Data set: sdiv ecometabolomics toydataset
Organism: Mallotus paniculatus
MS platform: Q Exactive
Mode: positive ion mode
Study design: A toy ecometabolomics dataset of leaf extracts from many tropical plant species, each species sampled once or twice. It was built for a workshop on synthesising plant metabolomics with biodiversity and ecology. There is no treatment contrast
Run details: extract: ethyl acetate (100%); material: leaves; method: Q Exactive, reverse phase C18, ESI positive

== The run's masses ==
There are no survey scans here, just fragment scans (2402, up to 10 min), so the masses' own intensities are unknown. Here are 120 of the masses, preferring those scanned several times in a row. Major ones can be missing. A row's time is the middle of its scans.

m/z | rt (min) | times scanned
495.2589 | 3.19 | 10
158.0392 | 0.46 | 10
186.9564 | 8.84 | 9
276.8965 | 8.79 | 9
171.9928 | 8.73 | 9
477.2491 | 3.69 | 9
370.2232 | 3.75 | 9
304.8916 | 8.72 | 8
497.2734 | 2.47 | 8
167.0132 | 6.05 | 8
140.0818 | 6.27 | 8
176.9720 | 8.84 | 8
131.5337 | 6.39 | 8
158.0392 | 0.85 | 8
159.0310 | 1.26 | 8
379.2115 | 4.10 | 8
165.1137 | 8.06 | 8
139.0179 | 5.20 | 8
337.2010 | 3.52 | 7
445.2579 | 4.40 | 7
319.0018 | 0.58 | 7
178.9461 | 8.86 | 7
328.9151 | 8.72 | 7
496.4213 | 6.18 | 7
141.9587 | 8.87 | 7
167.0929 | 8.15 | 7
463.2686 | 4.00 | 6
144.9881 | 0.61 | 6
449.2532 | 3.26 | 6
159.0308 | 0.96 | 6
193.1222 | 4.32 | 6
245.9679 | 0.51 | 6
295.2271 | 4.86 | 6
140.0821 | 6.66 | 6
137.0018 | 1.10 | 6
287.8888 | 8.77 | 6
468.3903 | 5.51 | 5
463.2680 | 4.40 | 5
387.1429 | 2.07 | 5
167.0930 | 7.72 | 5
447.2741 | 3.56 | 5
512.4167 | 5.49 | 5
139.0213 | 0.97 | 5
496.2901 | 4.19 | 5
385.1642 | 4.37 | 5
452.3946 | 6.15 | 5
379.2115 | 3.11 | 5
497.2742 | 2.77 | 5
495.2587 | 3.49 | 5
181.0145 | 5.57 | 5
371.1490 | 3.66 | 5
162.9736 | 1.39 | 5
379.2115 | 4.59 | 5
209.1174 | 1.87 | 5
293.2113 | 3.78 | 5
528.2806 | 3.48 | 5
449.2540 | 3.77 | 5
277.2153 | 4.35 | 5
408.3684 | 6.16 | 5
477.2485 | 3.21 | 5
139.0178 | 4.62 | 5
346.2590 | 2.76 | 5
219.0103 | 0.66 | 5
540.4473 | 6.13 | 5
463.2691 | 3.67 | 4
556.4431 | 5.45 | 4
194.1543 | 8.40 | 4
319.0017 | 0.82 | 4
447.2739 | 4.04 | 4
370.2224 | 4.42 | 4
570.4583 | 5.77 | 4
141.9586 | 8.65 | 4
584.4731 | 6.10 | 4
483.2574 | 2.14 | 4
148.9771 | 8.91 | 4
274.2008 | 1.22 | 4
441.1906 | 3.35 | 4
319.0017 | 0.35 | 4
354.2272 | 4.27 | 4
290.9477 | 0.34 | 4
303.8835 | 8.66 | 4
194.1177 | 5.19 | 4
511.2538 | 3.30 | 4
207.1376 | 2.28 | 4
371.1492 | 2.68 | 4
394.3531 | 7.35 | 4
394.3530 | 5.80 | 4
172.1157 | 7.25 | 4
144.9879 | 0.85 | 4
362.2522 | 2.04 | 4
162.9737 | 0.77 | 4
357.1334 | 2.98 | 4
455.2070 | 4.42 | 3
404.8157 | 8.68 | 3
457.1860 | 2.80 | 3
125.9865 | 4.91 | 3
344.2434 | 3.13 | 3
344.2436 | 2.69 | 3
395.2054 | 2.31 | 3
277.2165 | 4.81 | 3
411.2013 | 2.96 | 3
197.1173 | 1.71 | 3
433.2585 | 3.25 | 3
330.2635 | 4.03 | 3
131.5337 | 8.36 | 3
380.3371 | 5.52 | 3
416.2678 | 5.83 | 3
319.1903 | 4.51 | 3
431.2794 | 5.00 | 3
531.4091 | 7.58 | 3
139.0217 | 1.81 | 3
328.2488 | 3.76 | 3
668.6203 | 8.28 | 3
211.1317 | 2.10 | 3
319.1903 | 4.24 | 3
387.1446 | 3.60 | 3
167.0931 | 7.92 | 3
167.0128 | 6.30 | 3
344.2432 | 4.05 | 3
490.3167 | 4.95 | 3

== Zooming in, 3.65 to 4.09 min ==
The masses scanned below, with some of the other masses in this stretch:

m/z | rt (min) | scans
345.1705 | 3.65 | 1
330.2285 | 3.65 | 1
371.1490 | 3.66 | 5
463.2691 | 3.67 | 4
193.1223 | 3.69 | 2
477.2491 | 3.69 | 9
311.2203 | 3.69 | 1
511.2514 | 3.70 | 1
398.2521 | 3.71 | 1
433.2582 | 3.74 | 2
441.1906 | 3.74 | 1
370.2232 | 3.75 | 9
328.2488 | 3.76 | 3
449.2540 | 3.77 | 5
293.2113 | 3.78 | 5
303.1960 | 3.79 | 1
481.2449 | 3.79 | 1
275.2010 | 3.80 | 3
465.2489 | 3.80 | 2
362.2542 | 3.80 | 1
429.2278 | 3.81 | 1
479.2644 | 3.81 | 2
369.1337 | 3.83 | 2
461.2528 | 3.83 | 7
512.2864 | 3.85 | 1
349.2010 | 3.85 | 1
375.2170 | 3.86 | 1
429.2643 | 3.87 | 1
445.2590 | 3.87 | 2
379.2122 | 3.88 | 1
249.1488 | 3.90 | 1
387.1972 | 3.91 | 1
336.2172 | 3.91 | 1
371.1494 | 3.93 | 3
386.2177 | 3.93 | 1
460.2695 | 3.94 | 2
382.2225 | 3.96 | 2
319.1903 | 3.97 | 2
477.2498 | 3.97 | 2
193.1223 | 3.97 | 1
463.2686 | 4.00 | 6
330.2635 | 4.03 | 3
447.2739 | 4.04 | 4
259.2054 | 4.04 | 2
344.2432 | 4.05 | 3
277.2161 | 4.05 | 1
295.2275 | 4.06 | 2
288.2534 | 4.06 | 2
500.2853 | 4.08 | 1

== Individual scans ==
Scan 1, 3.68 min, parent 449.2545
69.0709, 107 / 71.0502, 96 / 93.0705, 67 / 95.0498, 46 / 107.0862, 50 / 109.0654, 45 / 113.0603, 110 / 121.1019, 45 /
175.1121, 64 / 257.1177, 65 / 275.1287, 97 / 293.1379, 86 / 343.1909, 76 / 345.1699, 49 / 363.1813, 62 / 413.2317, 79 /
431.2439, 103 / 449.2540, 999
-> Tentative composition C25H37O7+.
Fragment ions: 69.0709 C5H9+ | 71.0502 C4H7O+ | 93.0705 C7H9+ | 95.0498 C6H7O+ | 107.0862 C8H11+ | 109.0654 C7H9O+ | 113.0603 C6H9O2+ | 121.1019 C9H13+ | 175.1121 C12H15O+ | 257.1177 C16H17O3+ | 275.1287 C16H19O4+ | 293.1379 C16H21O5+ | 343.1909 C21H27O4+ | 345.1699 C20H25O5+ | 363.1813 C20H27O6+ (loss of C5H10O) | 413.2317 C25H33O5+ (loss of 2 H2O) | 431.2439 C25H35O6+ (loss of H2O) | 449.2540 C25H37O7+ (precursor)

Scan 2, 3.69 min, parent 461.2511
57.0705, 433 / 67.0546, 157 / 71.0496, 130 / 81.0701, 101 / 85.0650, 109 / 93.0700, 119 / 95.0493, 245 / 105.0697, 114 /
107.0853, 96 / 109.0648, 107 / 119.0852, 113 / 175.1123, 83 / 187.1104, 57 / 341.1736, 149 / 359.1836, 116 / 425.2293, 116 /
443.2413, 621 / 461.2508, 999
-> Losses from the precursor: H2O to 443.2413, 2 H2O to 425.2293. Formula candidates: C24H38NaO7+, score 0.66; C21H37N2O9+, score 0.22. If right, neutral C24H38O7, [M+Na]+. Under C24H38NaO7+: fragment formulas: 443.2413 C24H36NaO6+, 359.1836 C19H28NaO5+, 187.1104 C11H16NaO+, 175.1123 C12H15O+, 119.0852 C9H11+, 109.0648 C7H9O+, 107.0853 C8H11+, 105.0697 C8H9+, 95.0493 C6H7O+, 93.0700 C7H9+, 85.0650 C5H9O+, 81.0701 C6H9+, 71.0496 C4H7O+, 67.0546 C5H7+, 57.0705 C4H9+.

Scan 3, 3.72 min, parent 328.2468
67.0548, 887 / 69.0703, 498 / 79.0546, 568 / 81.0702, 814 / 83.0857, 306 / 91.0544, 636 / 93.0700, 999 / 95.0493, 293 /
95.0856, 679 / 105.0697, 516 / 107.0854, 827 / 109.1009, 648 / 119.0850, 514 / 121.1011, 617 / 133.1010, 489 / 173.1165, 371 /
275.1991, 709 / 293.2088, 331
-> Ion C18H34NO4+, likely [M+NH4]+ of C18H30O4; structure open.
Fragment ions: 67.0548 C5H7+ | 69.0703 C5H9+ | 79.0546 C6H7+ | 81.0702 C6H9+ | 83.0857 C6H11+ | 91.0544 C7H7+ | 93.0700 C7H9+ | 95.0493 C6H7O+ | 95.0856 C7H11+ | 105.0697 C8H9+ | 107.0854 C8H11+ | 109.1009 C8H13+ | 119.0850 C9H11+ | 121.1011 C9H13+ | 133.1010 C10H13+

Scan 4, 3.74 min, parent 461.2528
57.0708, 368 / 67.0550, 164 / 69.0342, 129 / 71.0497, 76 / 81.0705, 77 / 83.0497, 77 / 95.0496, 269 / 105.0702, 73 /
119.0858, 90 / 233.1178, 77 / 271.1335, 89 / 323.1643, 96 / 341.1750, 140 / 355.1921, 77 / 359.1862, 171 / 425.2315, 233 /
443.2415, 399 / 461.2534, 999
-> The ion is C26H37O7+.
Fragment ions: 57.0708 C4H9+ | 67.0550 C5H7+ | 69.0342 C4H5O+ | 71.0497 C4H7O+ | 81.0705 C6H9+ | 83.0497 C5H7O+ | 95.0496 C6H7O+ | 105.0702 C8H9+ | 119.0858 C9H11+ | 233.1178 C14H17O3+ | 271.1335 C17H19O3+ | 341.1750 C21H25O4+ | 355.1921 C22H27O4+ | 359.1862 C21H27O5+ | 425.2315 C26H33O5+ (loss of 2 H2O) | 443.2415 C26H35O6+ (loss of H2O) | 461.2534 C26H37O7+ (precursor)

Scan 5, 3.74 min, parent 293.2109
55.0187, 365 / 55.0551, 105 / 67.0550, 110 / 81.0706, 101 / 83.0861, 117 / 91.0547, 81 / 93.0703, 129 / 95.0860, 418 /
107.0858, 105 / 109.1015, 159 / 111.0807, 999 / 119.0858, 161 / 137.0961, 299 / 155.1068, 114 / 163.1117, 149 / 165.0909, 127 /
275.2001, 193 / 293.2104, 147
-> Appears at about the same time as scan 3, and together they fit one molecule, C18H30O4, as [M+NH4]+ there and [M+H-H2O]+ here. The ion is then C18H29O3+.
Fragment ions: 55.0187 C3H3O+ | 55.0551 C4H7+ | 67.0550 C5H7+ | 81.0706 C6H9+ | 83.0861 C6H11+ | 91.0547 C7H7+ | 93.0703 C7H9+ | 95.0860 C7H11+ | 107.0858 C8H11+ | 109.1015 C8H13+ | 111.0807 C7H11O+ | 119.0858 C9H11+ | 137.0961 C9H13O+ | 155.1068 C9H15O2+ | 163.1117 C11H15O+ | 165.0909 C10H13O2+ | 275.2001 C18H27O2+ (loss of H2O) | 293.2104 C18H29O3+ (precursor)

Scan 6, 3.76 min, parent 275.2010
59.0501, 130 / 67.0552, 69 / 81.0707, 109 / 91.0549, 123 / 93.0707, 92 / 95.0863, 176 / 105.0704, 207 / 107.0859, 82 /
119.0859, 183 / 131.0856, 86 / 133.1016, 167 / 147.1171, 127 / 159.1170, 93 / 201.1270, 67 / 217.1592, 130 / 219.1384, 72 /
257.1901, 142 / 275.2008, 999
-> The ion is C18H27O2+. Class: Fatty Acyls.
Fragment ions: 59.0501 C3H7O+ | 67.0552 C5H7+ | 81.0707 C6H9+ | 91.0549 C7H7+ | 93.0707 C7H9+ | 95.0863 C7H11+ | 105.0704 C8H9+ | 107.0859 C8H11+ | 119.0859 C9H11+ | 131.0856 C10H11+ | 133.1016 C10H13+ | 147.1171 C11H15+ | 159.1170 C12H15+ | 201.1270 C14H17O+ (loss of C4H10O) | 217.1592 C15H21O+ (loss of C3H6O) | 219.1384 C14H19O2+ (loss of C4H8) | 257.1901 C18H25O+ (loss of H2O) | 275.2008 C18H27O2+ (precursor)

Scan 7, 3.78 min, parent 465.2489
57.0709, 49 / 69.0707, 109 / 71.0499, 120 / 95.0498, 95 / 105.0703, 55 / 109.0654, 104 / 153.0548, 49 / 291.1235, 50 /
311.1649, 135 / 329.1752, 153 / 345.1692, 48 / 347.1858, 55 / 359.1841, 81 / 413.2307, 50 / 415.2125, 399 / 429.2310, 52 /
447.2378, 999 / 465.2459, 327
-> Tentative composition C25H37O8+.
Fragment ions: 57.0709 C4H9+ | 69.0707 C5H9+ | 71.0499 C4H7O+ | 95.0498 C6H7O+ | 105.0703 C8H9+ | 109.0654 C7H9O+ | 153.0548 C8H9O3+ | 291.1235 C16H19O5+ | 329.1752 C20H25O4+ | 345.1692 C20H25O5+ | 347.1858 C20H27O5+ | 359.1841 C21H27O5+ | 415.2125 C24H31O6+ | 447.2378 C25H35O7+ (loss of H2O) | 465.2459 C25H37O8+ (precursor)

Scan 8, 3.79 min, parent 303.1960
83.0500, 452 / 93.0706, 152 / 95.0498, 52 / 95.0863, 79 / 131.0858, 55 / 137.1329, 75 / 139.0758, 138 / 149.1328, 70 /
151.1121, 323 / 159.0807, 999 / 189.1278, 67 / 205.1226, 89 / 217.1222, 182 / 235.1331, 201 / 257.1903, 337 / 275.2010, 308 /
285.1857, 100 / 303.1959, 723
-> The ion is C19H27O3+.
Fragment ions: 83.0500 C5H7O+ | 93.0706 C7H9+ | 95.0498 C6H7O+ | 95.0863 C7H11+ | 131.0858 C10H11+ | 137.1329 C10H17+ | 139.0758 C8H11O2+ | 149.1328 C11H17+ | 151.1121 C10H15O+ | 159.0807 C11H11O+ | 189.1278 C13H17O+ | 205.1226 C13H17O2+ (loss of C6H10O) | 217.1222 C14H17O2+ (loss of C5H10O) | 235.1331 C14H19O3+ (loss of C5H8) | 257.1903 C18H25O+ (loss of CH2O2) | 275.2010 C18H27O2+ (loss of CO) | 285.1857 C19H25O2+ (loss of H2O) | 303.1959 C19H27O3+ (precursor)

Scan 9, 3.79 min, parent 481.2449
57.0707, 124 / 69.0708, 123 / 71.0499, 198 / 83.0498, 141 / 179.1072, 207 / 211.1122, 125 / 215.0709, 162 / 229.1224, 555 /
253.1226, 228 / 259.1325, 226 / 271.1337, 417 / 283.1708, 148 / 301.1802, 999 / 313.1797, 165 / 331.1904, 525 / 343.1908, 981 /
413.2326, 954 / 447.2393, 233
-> Losses from the precursor: C6H12O6 to 301.1802. Formula candidates: C25H37O9+, score 0.50. If right, neutral C25H36O9, [M+H]+. Under C25H37O9+: assigned product ions: 343.1908 C21H27O4+, 331.1904 C20H27O4+, 313.1797 C20H25O3+, 301.1802 C19H25O3+, 283.1708 C19H23O2+, 271.1337 C17H19O3+, 259.1325 C16H19O3+, 253.1226 C17H17O2+, 229.1224 C15H17O2+, 215.0709 C13H11O3+, 211.1122 C15H15O+, 179.1072 C11H15O2+, 83.0498 C5H7O+, 71.0499 C4H7O+, 69.0708 C5H9+, 57.0707 C4H9+.

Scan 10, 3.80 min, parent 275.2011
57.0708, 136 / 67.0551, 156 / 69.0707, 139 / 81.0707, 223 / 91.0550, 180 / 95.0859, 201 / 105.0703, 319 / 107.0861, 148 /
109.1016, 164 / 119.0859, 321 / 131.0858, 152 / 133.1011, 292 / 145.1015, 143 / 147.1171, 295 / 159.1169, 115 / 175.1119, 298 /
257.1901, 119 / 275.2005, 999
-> The ion is C18H27O2+. Class: Fatty Acyls.
Fragment ions: 57.0708 C4H9+ | 67.0551 C5H7+ | 69.0707 C5H9+ | 81.0707 C6H9+ | 91.0550 C7H7+ | 95.0859 C7H11+ | 105.0703 C8H9+ | 107.0861 C8H11+ | 109.1016 C8H13+ | 119.0859 C9H11+ | 131.0858 C10H11+ | 133.1011 C10H13+ | 145.1015 C11H13+ | 147.1171 C11H15+ | 159.1169 C12H15+ | 175.1119 C12H15O+ | 257.1901 C18H25O+ (loss of H2O) | 275.2005 C18H27O2+ (precursor)

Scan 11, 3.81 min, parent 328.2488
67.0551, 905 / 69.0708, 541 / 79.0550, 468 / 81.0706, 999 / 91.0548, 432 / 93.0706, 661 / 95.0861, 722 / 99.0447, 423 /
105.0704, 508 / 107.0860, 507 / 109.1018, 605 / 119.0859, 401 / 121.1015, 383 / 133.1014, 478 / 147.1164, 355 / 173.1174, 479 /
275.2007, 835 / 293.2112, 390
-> The ion is C18H34NO4+.
Fragment ions: 67.0551 C5H7+ | 69.0708 C5H9+ | 79.0550 C6H7+ | 81.0706 C6H9+ | 91.0548 C7H7+ | 93.0706 C7H9+ | 95.0861 C7H11+ | 99.0447 C5H7O2+ | 105.0704 C8H9+ | 107.0860 C8H11+ | 109.1018 C8H13+ | 119.0859 C9H11+ | 121.1015 C9H13+ | 133.1014 C10H13+ | 147.1164 C11H15+ | 173.1174 C9H17O3+ | 275.2007 C18H27O2+ (loss of 2 H2O + NH3) | 293.2112 C18H29O3+ (loss of H2O + NH3)

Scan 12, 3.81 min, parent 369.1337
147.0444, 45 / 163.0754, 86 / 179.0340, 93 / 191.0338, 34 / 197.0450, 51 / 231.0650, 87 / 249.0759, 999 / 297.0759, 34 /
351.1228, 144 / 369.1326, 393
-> Ion C21H21O6+, likely [M+H]+ of C21H20O6; structure open.
Fragment ions: 147.0444 C9H7O2+ | 163.0754 C10H11O2+ | 179.0340 C9H7O4+ | 197.0450 C9H9O5+ | 231.0650 C13H11O4+ | 249.0759 C13H13O5+ | 351.1228 C21H19O5+ (loss of H2O) | 369.1326 C21H21O6+ (precursor)

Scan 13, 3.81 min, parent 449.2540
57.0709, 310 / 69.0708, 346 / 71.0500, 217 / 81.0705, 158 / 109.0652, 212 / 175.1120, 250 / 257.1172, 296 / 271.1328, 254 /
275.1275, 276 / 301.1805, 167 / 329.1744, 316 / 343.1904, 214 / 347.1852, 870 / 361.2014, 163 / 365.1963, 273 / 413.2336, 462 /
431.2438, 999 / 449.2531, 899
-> The ion is C25H37O7+.
Fragment ions: 57.0709 C4H9+ | 69.0708 C5H9+ | 71.0500 C4H7O+ | 81.0705 C6H9+ | 109.0652 C7H9O+ | 175.1120 C12H15O+ | 257.1172 C16H17O3+ | 271.1328 C17H19O3+ | 275.1275 C16H19O4+ | 301.1805 C19H25O3+ | 329.1744 C20H25O4+ | 343.1904 C21H27O4+ | 347.1852 C20H27O5+ | 361.2014 C21H29O5+ (loss of C4H8O2) | 365.1963 C20H29O6+ (loss of C5H8O) | 413.2336 C25H33O5+ (loss of 2 H2O) | 431.2438 C25H35O6+ (loss of H2O) | 449.2531 C25H37O7+ (precursor)

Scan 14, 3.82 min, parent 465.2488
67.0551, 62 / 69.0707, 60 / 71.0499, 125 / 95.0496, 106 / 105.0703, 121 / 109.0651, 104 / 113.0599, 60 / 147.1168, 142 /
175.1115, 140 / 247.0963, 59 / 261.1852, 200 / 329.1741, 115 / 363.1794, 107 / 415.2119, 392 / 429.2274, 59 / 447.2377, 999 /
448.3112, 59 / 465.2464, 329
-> The ion is C25H37O8+.
Fragment ions: 67.0551 C5H7+ | 69.0707 C5H9+ | 71.0499 C4H7O+ | 95.0496 C6H7O+ | 105.0703 C8H9+ | 109.0651 C7H9O+ | 113.0599 C6H9O2+ | 147.1168 C11H15+ | 175.1115 C12H15O+ | 247.0963 C14H15O4+ | 261.1852 C17H25O2+ | 329.1741 C20H25O4+ | 363.1794 C20H27O6+ | 415.2119 C24H31O6+ | 429.2274 C25H33O6+ (loss of 2 H2O) | 447.2377 C25H35O7+ (loss of H2O) | 465.2464 C25H37O8+ (precursor)

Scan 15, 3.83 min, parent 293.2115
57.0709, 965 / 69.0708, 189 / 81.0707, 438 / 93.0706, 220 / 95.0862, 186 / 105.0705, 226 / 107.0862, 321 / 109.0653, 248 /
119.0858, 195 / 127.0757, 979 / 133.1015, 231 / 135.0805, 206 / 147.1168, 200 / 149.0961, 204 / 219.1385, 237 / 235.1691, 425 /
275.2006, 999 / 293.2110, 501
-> Comes out with scan 3, and the two masses fit one molecule, C18H30O4, as [M+NH4]+ there and [M+H-H2O]+ here. The ion is then C18H29O3+.
Fragment ions: 57.0709 C4H9+ | 69.0708 C5H9+ | 81.0707 C6H9+ | 93.0706 C7H9+ | 95.0862 C7H11+ | 105.0705 C8H9+ | 107.0862 C8H11+ | 109.0653 C7H9O+ | 119.0858 C9H11+ | 127.0757 C7H11O2+ | 133.1015 C10H13+ | 135.0805 C9H11O+ | 147.1168 C11H15+ | 149.0961 C10H13O+ | 219.1385 C14H19O2+ (loss of C4H10O) | 235.1691 C15H23O2+ (loss of C3H6O) | 275.2006 C18H27O2+ (loss of H2O) | 293.2110 C18H29O3+ (precursor)

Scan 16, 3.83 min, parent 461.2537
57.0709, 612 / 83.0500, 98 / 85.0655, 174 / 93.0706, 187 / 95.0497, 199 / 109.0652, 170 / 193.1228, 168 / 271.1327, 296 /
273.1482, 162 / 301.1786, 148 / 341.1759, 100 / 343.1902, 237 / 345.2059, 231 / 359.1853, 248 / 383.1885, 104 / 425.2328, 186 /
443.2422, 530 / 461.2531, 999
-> The ion is C26H37O7+.
Fragment ions: 57.0709 C4H9+ | 83.0500 C5H7O+ | 85.0655 C5H9O+ | 93.0706 C7H9+ | 95.0497 C6H7O+ | 109.0652 C7H9O+ | 193.1228 C12H17O2+ | 271.1327 C17H19O3+ | 273.1482 C17H21O3+ | 341.1759 C21H25O4+ | 343.1902 C21H27O4+ | 345.2059 C21H29O4+ | 359.1853 C21H27O5+ | 383.1885 C23H27O5+ | 425.2328 C26H33O5+ (loss of 2 H2O) | 443.2422 C26H35O6+ (loss of H2O) | 461.2531 C26H37O7+ (precursor)

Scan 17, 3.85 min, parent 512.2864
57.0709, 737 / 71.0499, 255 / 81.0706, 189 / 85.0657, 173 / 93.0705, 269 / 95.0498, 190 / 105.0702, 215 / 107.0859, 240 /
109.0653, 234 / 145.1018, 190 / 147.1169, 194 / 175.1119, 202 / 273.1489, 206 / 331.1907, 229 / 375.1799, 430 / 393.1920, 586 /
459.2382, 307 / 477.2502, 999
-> Losses from the precursor: H2O + NH3 to 477.2502. Formula candidates: C26H42NO9+, score 0.67. Under C26H42NO9+: fragment formulas: 477.2502 C26H37O8+, 459.2382 C26H35O7+, 393.1920 C21H29O7+, 331.1907 C20H27O4+, 273.1489 C17H21O3+, 175.1119 C12H15O+, 147.1169 C11H15+, 145.1018 C11H13+, 109.0653 C7H9O+, 107.0859 C8H11+, 105.0702 C8H9+, 95.0498 C6H7O+, 93.0705 C7H9+, 85.0657 C5H9O+, 81.0706 C6H9+, 71.0499 C4H7O+, 57.0709 C4H9+.

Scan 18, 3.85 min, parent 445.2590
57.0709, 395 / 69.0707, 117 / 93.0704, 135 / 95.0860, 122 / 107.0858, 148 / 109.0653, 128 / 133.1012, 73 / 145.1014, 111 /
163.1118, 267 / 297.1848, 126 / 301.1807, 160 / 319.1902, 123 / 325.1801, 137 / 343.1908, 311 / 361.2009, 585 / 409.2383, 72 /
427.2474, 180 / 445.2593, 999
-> Ion C26H37O6+, likely [M+H]+ of C26H36O6; structure open.
Fragment ions: 57.0709 C4H9+ | 69.0707 C5H9+ | 93.0704 C7H9+ | 95.0860 C7H11+ | 107.0858 C8H11+ | 109.0653 C7H9O+ | 133.1012 C10H13+ | 145.1014 C11H13+ | 163.1118 C11H15O+ | 297.1848 C20H25O2+ | 301.1807 C19H25O3+ | 319.1902 C19H27O4+ | 325.1801 C21H25O3+ | 343.1908 C21H27O4+ | 361.2009 C21H29O5+ (loss of C5H8O) | 409.2383 C26H33O4+ (loss of 2 H2O) | 427.2474 C26H35O5+ (loss of H2O) | 445.2593 C26H37O6+ (precursor)
Structure candidates for C26H36O6 [M+H]+, most likely first: CCCCC(=O)OCC(=O)C1(O)CCC2C3CCC4=CC(=O)CCC4(C)C3C(=O)CC21C, p=33% | CC(C)(C)C(=O)OCC(=O)C1(O)CCC2C3CCC4=CC(=O)CCC4(C)C3C(=O)CC21C, p=8% | other, p=59%

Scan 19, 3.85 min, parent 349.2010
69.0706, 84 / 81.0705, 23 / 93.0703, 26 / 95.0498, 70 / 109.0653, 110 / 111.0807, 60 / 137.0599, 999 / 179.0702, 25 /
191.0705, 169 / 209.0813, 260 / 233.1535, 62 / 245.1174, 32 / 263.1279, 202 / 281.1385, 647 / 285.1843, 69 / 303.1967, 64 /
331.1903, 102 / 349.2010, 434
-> The ion is C20H29O5+.
Fragment ions: 69.0706 C5H9+ | 95.0498 C6H7O+ | 109.0653 C7H9O+ | 111.0807 C7H11O+ | 137.0599 C8H9O2+ | 191.0705 C11H11O3+ | 209.0813 C11H13O4+ | 233.1535 C15H21O2+ | 263.1279 C15H19O4+ (loss of C5H10O) | 281.1385 C15H21O5+ (loss of C5H8) | 285.1843 C19H25O2+ (loss of CH2O2 + H2O) | 303.1967 C19H27O3+ (loss of CH2O2) | 331.1903 C20H27O4+ (loss of H2O) | 349.2010 C20H29O5+ (precursor)

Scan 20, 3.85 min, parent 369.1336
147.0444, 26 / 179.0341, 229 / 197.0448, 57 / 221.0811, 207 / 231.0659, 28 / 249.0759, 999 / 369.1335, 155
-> Ion C21H21O6+, likely [M+H]+ of C21H20O6; structure open.
Fragment ions: 179.0341 C9H7O4+ | 197.0448 C9H9O5+ | 221.0811 C12H13O4+ | 249.0759 C13H13O5+ | 369.1335 C21H21O6+ (precursor)

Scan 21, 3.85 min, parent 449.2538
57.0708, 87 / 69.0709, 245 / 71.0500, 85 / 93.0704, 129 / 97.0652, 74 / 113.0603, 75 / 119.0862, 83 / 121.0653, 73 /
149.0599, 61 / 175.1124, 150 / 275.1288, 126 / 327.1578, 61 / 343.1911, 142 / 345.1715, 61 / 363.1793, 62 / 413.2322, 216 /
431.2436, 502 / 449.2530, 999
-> Ion C25H37O7+, likely [M+H]+ of C25H36O7; structure open.
Fragment ions: 57.0708 C4H9+ | 69.0709 C5H9+ | 71.0500 C4H7O+ | 93.0704 C7H9+ | 97.0652 C6H9O+ | 113.0603 C6H9O2+ | 119.0862 C9H11+ | 121.0653 C8H9O+ | 149.0599 C9H9O2+ | 175.1124 C12H15O+ | 275.1288 C16H19O4+ | 343.1911 C21H27O4+ | 345.1715 C20H25O5+ | 363.1793 C20H27O6+ (loss of C5H10O) | 413.2322 C25H33O5+ (loss of 2 H2O) | 431.2436 C25H35O6+ (loss of H2O) | 449.2530 C25H37O7+ (precursor)

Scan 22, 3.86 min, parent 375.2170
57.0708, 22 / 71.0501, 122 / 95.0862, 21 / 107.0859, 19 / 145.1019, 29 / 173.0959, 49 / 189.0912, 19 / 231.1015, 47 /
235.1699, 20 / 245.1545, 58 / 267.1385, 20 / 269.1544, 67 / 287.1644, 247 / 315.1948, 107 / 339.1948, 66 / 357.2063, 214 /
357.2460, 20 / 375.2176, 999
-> The ion is C22H31O5+.
Fragment ions: 57.0708 C4H9+ | 71.0501 C4H7O+ | 95.0862 C7H11+ | 107.0859 C8H11+ | 145.1019 C11H13+ | 173.0959 C12H13O+ | 189.0912 C12H13O2+ | 231.1015 C14H15O3+ | 235.1699 C15H23O2+ | 245.1545 C16H21O2+ | 269.1544 C18H21O2+ | 287.1644 C18H23O3+ (loss of C4H8O2) | 315.1948 C20H27O3+ (loss of C2H4O2) | 339.1948 C22H27O3+ (loss of 2 H2O) | 357.2063 C22H29O4+ (loss of H2O) | 375.2176 C22H31O5+ (precursor)

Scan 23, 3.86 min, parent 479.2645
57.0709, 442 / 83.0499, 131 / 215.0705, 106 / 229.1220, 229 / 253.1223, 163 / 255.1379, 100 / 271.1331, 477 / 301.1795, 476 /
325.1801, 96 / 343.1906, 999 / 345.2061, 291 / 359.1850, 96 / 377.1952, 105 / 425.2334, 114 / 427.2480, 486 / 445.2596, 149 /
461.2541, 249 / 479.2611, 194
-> Tentative composition C26H39O8+.
Fragment ions: 57.0709 C4H9+ | 83.0499 C5H7O+ | 215.0705 C13H11O3+ | 229.1220 C15H17O2+ | 253.1223 C17H17O2+ | 255.1379 C17H19O2+ | 271.1331 C17H19O3+ | 301.1795 C19H25O3+ | 343.1906 C21H27O4+ | 345.2061 C21H29O4+ | 359.1850 C21H27O5+ | 377.1952 C21H29O6+ | 425.2334 C26H33O5+ (loss of 3 H2O) | 461.2541 C26H37O7+ (loss of H2O) | 479.2611 C26H39O8+ (precursor)

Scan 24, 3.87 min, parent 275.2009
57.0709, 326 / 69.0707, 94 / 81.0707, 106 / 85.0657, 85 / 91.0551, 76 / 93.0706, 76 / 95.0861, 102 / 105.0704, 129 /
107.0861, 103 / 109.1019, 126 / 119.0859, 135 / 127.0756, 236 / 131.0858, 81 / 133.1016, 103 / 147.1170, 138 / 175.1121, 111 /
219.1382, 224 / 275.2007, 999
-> The ion is C18H27O2+.
Fragment ions: 57.0709 C4H9+ | 69.0707 C5H9+ | 81.0707 C6H9+ | 85.0657 C5H9O+ | 91.0551 C7H7+ | 93.0706 C7H9+ | 95.0861 C7H11+ | 105.0704 C8H9+ | 107.0861 C8H11+ | 109.1019 C8H13+ | 119.0859 C9H11+ | 127.0756 C7H11O2+ | 131.0858 C10H11+ | 133.1016 C10H13+ | 147.1170 C11H15+ | 175.1121 C12H15O+ | 219.1382 C14H19O2+ (loss of C4H8) | 275.2007 C18H27O2+ (precursor)

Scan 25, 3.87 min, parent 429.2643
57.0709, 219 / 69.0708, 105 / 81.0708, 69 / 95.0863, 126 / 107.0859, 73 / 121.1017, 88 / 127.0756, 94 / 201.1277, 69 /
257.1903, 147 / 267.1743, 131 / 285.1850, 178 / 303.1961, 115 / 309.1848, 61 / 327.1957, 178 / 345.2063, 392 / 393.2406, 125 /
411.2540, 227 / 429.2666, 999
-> The ion is C26H37O5+.
Fragment ions: 57.0709 C4H9+ | 69.0708 C5H9+ | 81.0708 C6H9+ | 95.0863 C7H11+ | 107.0859 C8H11+ | 121.1017 C9H13+ | 127.0756 C7H11O2+ | 201.1277 C14H17O+ | 257.1903 C18H25O+ | 267.1743 C19H23O+ | 285.1850 C19H25O2+ | 303.1961 C19H27O3+ | 309.1848 C21H25O2+ | 327.1957 C21H27O3+ | 345.2063 C21H29O4+ (loss of C5H8O) | 411.2540 C26H35O4+ (loss of H2O) | 429.2666 C26H37O5+ (precursor)

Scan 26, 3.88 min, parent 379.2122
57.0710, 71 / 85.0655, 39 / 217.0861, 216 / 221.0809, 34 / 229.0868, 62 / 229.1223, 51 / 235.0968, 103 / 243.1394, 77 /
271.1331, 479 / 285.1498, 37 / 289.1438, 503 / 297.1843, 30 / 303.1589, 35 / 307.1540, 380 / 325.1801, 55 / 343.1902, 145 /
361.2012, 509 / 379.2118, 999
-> Ion C21H31O6+, likely [M+H]+ of C21H30O6; structure open.
Fragment ions: 57.0710 C4H9+ | 85.0655 C5H9O+ | 217.0861 C13H13O3+ | 221.0809 C12H13O4+ | 229.1223 C15H17O2+ | 235.0968 C13H15O4+ | 243.1394 C16H19O2+ | 285.1498 C18H21O3+ | 289.1438 C17H21O4+ (loss of C4H10O2) | 297.1843 C20H25O2+ | 303.1589 C18H23O4+ (loss of C3H8O2) | 307.1540 C17H23O5+ (loss of C4H8O) | 325.1801 C21H25O3+ (loss of 3 H2O) | 343.1902 C21H27O4+ (loss of 2 H2O) | 361.2012 C21H29O5+ (loss of H2O) | 379.2118 C21H31O6+ (precursor)

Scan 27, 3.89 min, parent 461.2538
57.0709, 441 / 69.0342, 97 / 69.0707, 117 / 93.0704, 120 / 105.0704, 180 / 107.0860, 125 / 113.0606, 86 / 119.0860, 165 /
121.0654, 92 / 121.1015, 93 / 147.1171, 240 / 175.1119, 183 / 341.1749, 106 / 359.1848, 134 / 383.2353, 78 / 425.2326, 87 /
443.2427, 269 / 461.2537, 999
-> The ion is C26H37O7+.
Fragment ions: 57.0709 C4H9+ | 69.0342 C4H5O+ | 69.0707 C5H9+ | 93.0704 C7H9+ | 105.0704 C8H9+ | 107.0860 C8H11+ | 113.0606 C6H9O2+ | 119.0860 C9H11+ | 121.0654 C8H9O+ | 121.1015 C9H13+ | 147.1171 C11H15+ | 175.1119 C12H15O+ | 341.1749 C21H25O4+ | 359.1848 C21H27O5+ | 425.2326 C26H33O5+ (loss of 2 H2O) | 443.2427 C26H35O6+ (loss of H2O) | 461.2537 C26H37O7+ (precursor)

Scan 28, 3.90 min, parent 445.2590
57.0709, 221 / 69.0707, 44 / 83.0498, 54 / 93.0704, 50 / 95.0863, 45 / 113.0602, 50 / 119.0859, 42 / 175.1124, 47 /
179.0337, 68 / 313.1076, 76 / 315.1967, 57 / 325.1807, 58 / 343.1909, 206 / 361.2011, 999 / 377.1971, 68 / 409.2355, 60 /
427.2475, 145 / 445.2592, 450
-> Tentative composition C26H37O6+.
Fragment ions: 57.0709 C4H9+ | 69.0707 C5H9+ | 83.0498 C5H7O+ | 93.0704 C7H9+ | 95.0863 C7H11+ | 113.0602 C6H9O2+ | 119.0859 C9H11+ | 175.1124 C12H15O+ | 179.0337 C9H7O4+ | 315.1967 C20H27O3+ | 325.1807 C21H25O3+ | 343.1909 C21H27O4+ | 361.2011 C21H29O5+ (loss of C5H8O) | 377.1971 C21H29O6+ (loss of C5H8) | 427.2475 C26H35O5+ (loss of H2O) | 445.2592 C26H37O6+ (precursor)

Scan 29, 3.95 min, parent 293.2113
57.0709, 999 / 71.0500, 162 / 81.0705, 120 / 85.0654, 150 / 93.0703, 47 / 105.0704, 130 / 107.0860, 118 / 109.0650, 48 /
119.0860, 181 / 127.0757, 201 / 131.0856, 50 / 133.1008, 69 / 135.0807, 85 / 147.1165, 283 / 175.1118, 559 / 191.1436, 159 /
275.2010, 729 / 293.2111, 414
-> This mass peaks at the same time as that of scan 3, and together they fit one molecule, C18H30O4, as [M+NH4]+ there and [M+H-H2O]+ here. That would make the ion C18H29O3+.
Fragment ions: 57.0709 C4H9+ | 71.0500 C4H7O+ | 81.0705 C6H9+ | 85.0654 C5H9O+ | 93.0703 C7H9+ | 105.0704 C8H9+ | 107.0860 C8H11+ | 109.0650 C7H9O+ | 119.0860 C9H11+ | 127.0757 C7H11O2+ | 131.0856 C10H11+ | 133.1008 C10H13+ | 135.0807 C9H11O+ | 147.1165 C11H15+ | 175.1118 C12H15O+ | 191.1436 C13H19O+ | 275.2010 C18H27O2+ (loss of H2O) | 293.2111 C18H29O3+ (precursor)

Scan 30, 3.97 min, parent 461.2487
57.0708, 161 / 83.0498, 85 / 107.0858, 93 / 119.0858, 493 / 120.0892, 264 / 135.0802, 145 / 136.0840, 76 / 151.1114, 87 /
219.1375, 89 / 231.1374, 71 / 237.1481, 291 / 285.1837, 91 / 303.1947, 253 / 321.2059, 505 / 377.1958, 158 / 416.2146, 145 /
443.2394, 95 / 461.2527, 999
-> Losses from the precursor: H2O to 443.2394. Formula candidates: C21H37N2O9+, score 0.59. If right, neutral C21H36N2O9, [M+H]+. Under C21H37N2O9+: assigned product ions: 443.2394 C21H35N2O8+, 321.2059 C19H29O4+, 303.1947 C19H27O3+, 237.1481 C14H21O3+, 231.1374 C15H19O2+, 219.1375 C14H19O2+, 151.1114 C10H15O+, 135.0802 C9H11O+, 119.0858 C9H11+, 107.0858 C8H11+, 83.0498 C5H7O+, 57.0708 C4H9+.

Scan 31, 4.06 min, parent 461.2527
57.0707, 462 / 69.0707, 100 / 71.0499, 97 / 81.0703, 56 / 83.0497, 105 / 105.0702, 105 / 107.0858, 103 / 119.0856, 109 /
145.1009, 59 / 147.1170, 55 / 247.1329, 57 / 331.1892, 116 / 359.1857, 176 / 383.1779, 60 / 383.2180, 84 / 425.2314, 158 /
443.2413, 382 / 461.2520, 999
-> The ion is C26H37O7+.
Fragment ions: 57.0707 C4H9+ | 69.0707 C5H9+ | 71.0499 C4H7O+ | 81.0703 C6H9+ | 83.0497 C5H7O+ | 105.0702 C8H9+ | 107.0858 C8H11+ | 119.0856 C9H11+ | 145.1009 C11H13+ | 147.1170 C11H15+ | 247.1329 C15H19O3+ | 359.1857 C21H27O5+ | 425.2314 C26H33O5+ (loss of 2 H2O) | 443.2413 C26H35O6+ (loss of H2O) | 461.2520 C26H37O7+ (precursor)

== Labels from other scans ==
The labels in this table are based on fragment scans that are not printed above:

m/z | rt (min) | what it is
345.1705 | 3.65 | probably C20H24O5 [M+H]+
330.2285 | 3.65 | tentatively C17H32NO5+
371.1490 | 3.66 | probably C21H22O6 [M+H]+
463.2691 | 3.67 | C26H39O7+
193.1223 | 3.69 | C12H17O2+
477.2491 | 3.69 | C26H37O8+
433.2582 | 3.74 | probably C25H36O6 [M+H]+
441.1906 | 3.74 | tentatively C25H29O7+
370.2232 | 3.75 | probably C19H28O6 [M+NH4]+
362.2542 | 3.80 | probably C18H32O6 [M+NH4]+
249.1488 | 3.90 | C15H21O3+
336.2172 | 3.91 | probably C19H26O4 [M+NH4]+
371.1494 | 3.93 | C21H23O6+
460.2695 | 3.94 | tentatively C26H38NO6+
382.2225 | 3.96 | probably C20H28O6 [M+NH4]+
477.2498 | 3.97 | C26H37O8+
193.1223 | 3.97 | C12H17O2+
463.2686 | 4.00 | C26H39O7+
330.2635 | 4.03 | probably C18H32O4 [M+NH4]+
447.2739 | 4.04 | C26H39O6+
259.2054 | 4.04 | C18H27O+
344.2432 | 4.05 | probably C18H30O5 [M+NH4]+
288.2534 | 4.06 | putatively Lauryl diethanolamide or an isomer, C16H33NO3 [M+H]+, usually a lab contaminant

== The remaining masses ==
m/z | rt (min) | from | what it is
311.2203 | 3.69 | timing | probably [M+H]+ of the molecule that gives 328.2488 (C18H30O4)
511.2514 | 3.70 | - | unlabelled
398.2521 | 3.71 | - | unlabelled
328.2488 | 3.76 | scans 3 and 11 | probably C18H30O4 [M+NH4]+
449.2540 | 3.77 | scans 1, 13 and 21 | probably C25H36O7 [M+H]+
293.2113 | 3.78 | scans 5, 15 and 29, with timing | probably [M+H-H2O]+ of the molecule that gives 328.2488 (C18H30O4)
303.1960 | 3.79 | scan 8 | C19H27O3+
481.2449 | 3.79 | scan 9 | unlabelled
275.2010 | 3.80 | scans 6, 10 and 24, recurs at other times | C18H27O2+ (perhaps background, or a peak's tail)
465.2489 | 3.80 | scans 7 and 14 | tentatively C25H37O8+
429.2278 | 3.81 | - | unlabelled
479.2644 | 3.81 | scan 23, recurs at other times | tentatively C26H39O8+ (perhaps background, or a peak's tail)
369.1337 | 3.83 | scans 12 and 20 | probably C21H20O6 [M+H]+
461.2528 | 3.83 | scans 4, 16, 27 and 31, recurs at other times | C26H37O7+ (perhaps background, or a peak's tail)
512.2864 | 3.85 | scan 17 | unlabelled
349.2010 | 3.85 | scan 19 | C20H29O5+
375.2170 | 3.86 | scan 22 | C22H31O5+
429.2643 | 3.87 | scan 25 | C26H37O5+
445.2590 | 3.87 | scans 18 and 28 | probably C26H36O6 [M+H]+
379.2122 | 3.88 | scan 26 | probably C21H30O6 [M+H]+
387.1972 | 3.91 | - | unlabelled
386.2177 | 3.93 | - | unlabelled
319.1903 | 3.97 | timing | probably [M+H]+ of the molecule that gives 336.2172 (C19H26O4)
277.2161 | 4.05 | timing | probably [M+H-2H2O]+ of the molecule that gives 330.2635 (C18H32O4)
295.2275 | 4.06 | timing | probably [M+H-H2O]+ of the molecule that gives 330.2635 (C18H32O4)
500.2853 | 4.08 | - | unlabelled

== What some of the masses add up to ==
- At 3.76 min, 3 masses probably come from one molecule, C18H30O4: 328.2488 [M+NH4]+, 311.2203 [M+H]+ and 293.2113 [M+H-H2O]+.
- At 3.91 min, 2 masses probably come from one molecule, C19H26O4: 336.2172 [M+NH4]+ and 319.1903 [M+H]+.
- At 4.03 min, 3 masses probably come from one molecule, C18H32O4: 330.2635 [M+NH4]+, 295.2275 [M+H-H2O]+ and 277.2161 [M+H-2H2O]+.